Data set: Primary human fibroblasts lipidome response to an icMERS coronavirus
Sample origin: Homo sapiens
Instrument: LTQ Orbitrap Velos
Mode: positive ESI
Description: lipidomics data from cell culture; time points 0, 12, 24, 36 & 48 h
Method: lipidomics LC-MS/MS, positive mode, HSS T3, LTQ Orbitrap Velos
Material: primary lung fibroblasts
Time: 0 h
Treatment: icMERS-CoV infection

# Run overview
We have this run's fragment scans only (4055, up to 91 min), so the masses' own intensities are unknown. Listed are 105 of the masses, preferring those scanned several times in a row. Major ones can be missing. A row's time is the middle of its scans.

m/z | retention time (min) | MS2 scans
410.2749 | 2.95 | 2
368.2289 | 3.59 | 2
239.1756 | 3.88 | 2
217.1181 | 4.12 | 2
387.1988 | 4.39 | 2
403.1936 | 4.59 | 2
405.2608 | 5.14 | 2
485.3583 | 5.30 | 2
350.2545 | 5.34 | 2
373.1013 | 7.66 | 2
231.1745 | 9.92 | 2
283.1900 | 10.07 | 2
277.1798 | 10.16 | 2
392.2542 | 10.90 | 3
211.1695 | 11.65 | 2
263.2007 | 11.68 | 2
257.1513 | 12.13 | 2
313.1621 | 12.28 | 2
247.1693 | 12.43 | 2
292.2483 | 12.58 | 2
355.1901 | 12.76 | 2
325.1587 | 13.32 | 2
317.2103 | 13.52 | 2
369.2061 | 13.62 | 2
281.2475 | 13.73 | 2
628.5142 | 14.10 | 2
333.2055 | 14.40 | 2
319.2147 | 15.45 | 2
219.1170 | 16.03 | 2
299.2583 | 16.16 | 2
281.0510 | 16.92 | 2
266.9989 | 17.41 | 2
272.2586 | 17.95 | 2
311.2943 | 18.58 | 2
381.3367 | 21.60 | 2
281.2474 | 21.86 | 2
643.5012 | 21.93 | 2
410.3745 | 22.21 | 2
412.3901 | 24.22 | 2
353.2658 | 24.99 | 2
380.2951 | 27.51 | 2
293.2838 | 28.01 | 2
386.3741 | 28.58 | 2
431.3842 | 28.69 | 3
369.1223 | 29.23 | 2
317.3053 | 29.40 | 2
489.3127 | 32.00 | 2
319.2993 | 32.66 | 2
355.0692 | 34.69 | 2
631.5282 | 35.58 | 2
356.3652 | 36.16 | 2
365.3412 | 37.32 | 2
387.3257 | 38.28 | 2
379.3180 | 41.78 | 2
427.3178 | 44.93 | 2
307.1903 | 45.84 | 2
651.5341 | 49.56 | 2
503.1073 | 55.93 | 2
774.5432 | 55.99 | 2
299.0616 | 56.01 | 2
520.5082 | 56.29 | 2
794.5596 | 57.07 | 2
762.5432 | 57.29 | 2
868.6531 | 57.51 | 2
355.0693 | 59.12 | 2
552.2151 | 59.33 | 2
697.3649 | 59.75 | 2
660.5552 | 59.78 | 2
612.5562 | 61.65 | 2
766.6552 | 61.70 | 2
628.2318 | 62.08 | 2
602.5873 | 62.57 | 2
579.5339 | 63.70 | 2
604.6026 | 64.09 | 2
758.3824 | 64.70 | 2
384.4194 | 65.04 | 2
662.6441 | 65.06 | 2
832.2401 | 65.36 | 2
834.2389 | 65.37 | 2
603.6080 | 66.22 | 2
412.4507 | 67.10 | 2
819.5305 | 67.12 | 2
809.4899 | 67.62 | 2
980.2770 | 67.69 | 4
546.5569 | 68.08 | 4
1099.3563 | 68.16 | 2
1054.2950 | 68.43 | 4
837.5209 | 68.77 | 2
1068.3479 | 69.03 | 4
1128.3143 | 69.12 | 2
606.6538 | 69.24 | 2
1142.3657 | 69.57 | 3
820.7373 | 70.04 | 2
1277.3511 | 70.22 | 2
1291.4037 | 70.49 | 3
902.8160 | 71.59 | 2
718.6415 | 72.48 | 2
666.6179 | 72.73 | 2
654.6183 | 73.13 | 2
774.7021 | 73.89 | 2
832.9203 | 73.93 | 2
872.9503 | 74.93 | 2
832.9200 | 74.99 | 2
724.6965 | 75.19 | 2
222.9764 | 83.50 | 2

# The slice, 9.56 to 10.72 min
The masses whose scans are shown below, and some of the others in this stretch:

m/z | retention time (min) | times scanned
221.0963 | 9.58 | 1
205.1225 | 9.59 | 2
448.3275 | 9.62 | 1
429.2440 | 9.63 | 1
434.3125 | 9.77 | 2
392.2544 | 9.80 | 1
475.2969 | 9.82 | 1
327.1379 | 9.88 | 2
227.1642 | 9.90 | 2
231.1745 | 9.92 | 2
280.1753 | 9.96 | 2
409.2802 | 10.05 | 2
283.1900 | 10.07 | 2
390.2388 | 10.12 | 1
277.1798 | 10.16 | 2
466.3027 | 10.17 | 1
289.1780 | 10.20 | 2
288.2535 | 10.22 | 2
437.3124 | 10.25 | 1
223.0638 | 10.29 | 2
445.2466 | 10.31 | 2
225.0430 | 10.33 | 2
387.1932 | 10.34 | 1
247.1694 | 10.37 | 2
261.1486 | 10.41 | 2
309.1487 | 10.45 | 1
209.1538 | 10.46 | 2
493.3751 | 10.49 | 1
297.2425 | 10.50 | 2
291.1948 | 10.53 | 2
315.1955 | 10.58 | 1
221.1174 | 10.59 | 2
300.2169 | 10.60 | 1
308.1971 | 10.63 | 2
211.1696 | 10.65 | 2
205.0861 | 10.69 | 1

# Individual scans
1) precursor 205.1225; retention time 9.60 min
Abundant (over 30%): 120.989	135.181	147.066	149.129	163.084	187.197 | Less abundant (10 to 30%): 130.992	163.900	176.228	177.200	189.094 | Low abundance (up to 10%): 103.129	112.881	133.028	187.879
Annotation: Composition C13H17O2+; not identified further. A better scan would help confirm this. Much of the strong signal is not assigned to this ion.

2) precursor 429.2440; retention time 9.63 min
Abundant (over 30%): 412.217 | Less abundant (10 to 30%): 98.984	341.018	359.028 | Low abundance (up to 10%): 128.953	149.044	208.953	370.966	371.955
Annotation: Tentative formulas, best first: C17H37N2O10+, score 0.53. The first would be C17H33NO10 as [M+NH4]+. If C17H37N2O10+: assigned product ions: 412.217 C17H34NO10+, 149.044 C5H9O5+. Precursor loses NH3 to 412.217.

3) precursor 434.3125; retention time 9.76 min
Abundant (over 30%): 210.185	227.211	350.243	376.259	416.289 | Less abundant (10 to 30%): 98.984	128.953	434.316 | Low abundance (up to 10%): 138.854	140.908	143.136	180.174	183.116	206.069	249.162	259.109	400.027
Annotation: Not annotated.

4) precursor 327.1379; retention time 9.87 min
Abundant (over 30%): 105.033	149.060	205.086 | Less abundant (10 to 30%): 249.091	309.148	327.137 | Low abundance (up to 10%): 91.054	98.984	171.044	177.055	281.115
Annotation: Tentative composition C23H19O2+. A better scan would help confirm this.

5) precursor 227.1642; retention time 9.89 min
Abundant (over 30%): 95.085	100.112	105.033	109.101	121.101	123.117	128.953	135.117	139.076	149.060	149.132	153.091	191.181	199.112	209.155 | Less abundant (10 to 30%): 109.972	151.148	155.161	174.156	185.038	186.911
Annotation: Tentative composition C13H23O3+.
Peak assignments:
  153.091 C9H13O2+ loss of C4H10O
  151.148 C11H19+ loss of C2H4O3
  149.132 C11H17+ loss of C2H6O3
  139.076 C8H11O2+ loss of C5H12O
  135.117 C10H15+ loss of C3H8O3
  123.117 C9H15+
  121.101 C9H13+
  109.101 C8H13+
  105.033 C7H5O+
  95.085 C7H11+

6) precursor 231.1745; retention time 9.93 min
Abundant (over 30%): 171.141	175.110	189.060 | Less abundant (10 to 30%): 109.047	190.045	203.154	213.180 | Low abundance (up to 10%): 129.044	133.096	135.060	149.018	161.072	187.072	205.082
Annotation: Composition C16H23O+; not identified further. A better scan would help confirm this. Much of the strong signal is not assigned to this ion.

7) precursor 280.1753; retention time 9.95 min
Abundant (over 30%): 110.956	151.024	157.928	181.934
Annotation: Tentative composition C12H26NO6+. This ion alone may not settle the call.

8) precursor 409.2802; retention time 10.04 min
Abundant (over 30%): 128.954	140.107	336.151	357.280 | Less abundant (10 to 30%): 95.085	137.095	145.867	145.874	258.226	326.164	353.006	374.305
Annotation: Fragments with one fitting formula: 140.107 C8H14NO+, 95.085 C7H11+.

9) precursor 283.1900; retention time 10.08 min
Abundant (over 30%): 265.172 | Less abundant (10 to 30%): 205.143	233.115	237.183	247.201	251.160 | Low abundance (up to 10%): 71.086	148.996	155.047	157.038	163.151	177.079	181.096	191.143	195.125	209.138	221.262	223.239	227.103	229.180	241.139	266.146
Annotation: Tentative composition C16H27O4+. A better scan would help confirm this. Much of the strong signal is not assigned to this ion.

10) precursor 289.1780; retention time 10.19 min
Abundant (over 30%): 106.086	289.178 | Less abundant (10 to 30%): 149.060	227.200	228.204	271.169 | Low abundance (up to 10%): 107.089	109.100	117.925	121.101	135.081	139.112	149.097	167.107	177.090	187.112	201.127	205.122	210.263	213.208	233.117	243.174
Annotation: Fragments with one fitting formula: 167.107 C10H15O2+, 149.097 C10H13O+, 139.112 C9H15O+, 135.081 C9H11O+.

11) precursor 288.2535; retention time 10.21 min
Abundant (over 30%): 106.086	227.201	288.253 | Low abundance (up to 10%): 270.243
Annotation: [M+H]+ of C16H33NO3; a weak lead is Lauryl diethanolamide, CCCCCCCCCCCC(=O)N(CCO)CCO or something close to it. Class: Fatty Acyls.
Peak assignments:
  288.253 C16H34NO3+ (precursor)
  270.243 C16H32NO2+ loss of H2O
  227.201 C14H27O2+ loss of C2H7NO
  106.086 C4H12NO2+

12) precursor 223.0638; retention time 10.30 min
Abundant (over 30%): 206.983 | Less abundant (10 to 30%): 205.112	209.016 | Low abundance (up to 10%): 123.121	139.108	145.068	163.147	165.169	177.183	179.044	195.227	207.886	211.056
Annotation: Likely siloxane background ion. A better scan would help confirm this.

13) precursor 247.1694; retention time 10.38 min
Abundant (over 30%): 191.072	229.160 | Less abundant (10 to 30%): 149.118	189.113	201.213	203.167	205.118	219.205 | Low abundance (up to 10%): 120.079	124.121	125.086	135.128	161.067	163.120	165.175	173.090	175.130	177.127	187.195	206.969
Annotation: Tentative composition C16H23O2+. Much of the strong signal is not assigned to this ion.

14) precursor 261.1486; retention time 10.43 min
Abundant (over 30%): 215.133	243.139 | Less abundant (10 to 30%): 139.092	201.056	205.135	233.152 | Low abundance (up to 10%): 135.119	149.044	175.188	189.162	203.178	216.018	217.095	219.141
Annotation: Tentative composition C16H21O3+. Much of the strong signal is not assigned to this ion.

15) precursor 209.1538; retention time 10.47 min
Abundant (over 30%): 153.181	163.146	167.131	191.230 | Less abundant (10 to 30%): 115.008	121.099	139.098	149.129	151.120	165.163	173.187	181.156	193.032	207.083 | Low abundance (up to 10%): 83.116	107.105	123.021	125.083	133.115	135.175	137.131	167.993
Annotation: Composition C13H21O2+; not identified further. A better scan would help confirm this. Much of the strong signal is not assigned to this ion.

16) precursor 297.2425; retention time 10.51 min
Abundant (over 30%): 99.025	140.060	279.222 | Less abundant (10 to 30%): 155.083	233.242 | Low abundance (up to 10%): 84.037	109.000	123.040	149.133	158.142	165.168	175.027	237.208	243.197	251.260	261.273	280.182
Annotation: Composition C18H33O3+; not identified further. A better scan would help confirm this. Much of the strong signal is not assigned to this ion.

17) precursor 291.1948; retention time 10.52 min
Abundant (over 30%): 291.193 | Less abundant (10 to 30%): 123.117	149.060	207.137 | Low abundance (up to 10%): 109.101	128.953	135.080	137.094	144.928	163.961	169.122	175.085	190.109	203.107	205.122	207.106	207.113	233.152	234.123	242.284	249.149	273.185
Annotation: Precursor loses H2O to 273.185. Fragments with one fitting formula: 135.080 C9H11O+, 123.117 C9H15+, 109.101 C8H13+.

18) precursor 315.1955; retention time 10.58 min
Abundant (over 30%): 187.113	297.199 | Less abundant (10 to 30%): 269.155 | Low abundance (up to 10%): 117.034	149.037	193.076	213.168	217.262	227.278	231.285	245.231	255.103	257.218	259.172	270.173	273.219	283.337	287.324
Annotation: Likely formula C20H26O3 ([M+H]+, ion C20H27O3+).
Structure candidates for C20H26O3 [M+H]+, most likely first:
  CCC1(CC=C2CCCc3cc(OC)ccc32)C(=O)CCC1O 7%
  CC(C)c1ccc2c(c1)C(=O)CC1C(C)(C(=O)O)CCCC21C 5%
  something else 88%
Peak assignments:
  187.113 C13H15O+

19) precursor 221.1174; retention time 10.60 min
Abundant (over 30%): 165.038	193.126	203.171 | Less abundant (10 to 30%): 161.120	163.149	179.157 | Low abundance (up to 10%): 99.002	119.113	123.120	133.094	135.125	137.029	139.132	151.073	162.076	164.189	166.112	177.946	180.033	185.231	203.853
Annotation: Composition C13H17O3+; not identified further. A better scan would help confirm this. Much of the strong signal is not assigned to this ion.

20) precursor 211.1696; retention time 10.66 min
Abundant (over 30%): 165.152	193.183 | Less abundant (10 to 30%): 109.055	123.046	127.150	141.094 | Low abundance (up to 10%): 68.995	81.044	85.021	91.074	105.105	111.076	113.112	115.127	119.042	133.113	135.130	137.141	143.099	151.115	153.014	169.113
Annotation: Composition C13H23O2+; not identified further. A better scan would help confirm this. Much of the strong signal is not assigned to this ion.

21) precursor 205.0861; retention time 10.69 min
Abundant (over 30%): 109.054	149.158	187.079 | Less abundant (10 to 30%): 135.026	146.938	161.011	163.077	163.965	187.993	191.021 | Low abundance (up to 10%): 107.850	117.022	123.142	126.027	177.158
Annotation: Tentative composition C12H13O3+. A better scan would help confirm this. Much of the strong signal is not assigned to this ion.

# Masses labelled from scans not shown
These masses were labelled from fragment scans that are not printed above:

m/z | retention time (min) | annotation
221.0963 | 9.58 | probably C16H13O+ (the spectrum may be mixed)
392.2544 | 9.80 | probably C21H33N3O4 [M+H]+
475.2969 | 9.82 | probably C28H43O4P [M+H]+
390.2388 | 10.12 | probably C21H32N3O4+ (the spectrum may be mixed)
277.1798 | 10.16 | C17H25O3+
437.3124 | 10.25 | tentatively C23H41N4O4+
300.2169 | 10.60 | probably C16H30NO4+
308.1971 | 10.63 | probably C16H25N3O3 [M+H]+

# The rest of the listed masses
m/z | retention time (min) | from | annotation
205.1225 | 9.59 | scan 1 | probably C13H17O2+ (the spectrum may be mixed)
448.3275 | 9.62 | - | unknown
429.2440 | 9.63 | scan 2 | unknown
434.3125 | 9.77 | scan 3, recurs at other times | unknown (perhaps background, or a peak's tail)
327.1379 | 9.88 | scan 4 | tentatively C23H19O2+
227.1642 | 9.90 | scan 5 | tentatively C13H23O3+
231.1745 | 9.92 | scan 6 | probably C16H23O+ (the spectrum may be mixed)
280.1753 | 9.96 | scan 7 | tentatively C12H26NO6+
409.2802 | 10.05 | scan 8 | unknown
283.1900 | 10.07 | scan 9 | tentatively C16H27O4+ (the spectrum may be mixed)
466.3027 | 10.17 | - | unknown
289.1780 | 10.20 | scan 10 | unknown
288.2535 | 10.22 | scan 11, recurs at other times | tentatively Lauryl diethanolamide or an isomer, C16H33NO3 [M+H]+, usually a lab contaminant (perhaps background, or a peak's tail)
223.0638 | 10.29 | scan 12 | probably a siloxane background ion
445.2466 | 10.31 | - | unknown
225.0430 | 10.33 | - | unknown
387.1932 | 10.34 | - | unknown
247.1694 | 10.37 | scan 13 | tentatively C16H23O2+ (the spectrum may be mixed)
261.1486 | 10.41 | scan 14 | tentatively C16H21O3+ (the spectrum may be mixed)
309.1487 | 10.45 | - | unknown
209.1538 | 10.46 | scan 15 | probably C13H21O2+ (the spectrum may be mixed)
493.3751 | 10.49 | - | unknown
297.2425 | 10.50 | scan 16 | probably C18H33O3+ (the spectrum may be mixed)
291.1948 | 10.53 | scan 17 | unknown
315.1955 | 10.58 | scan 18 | probably C20H26O3 [M+H]+
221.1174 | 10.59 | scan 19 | probably C13H17O3+ (the spectrum may be mixed)
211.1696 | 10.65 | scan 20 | probably C13H23O2+ (the spectrum may be mixed)
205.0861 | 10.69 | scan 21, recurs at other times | tentatively C12H13O3+ (the spectrum may be mixed) (perhaps background, or a peak's tail)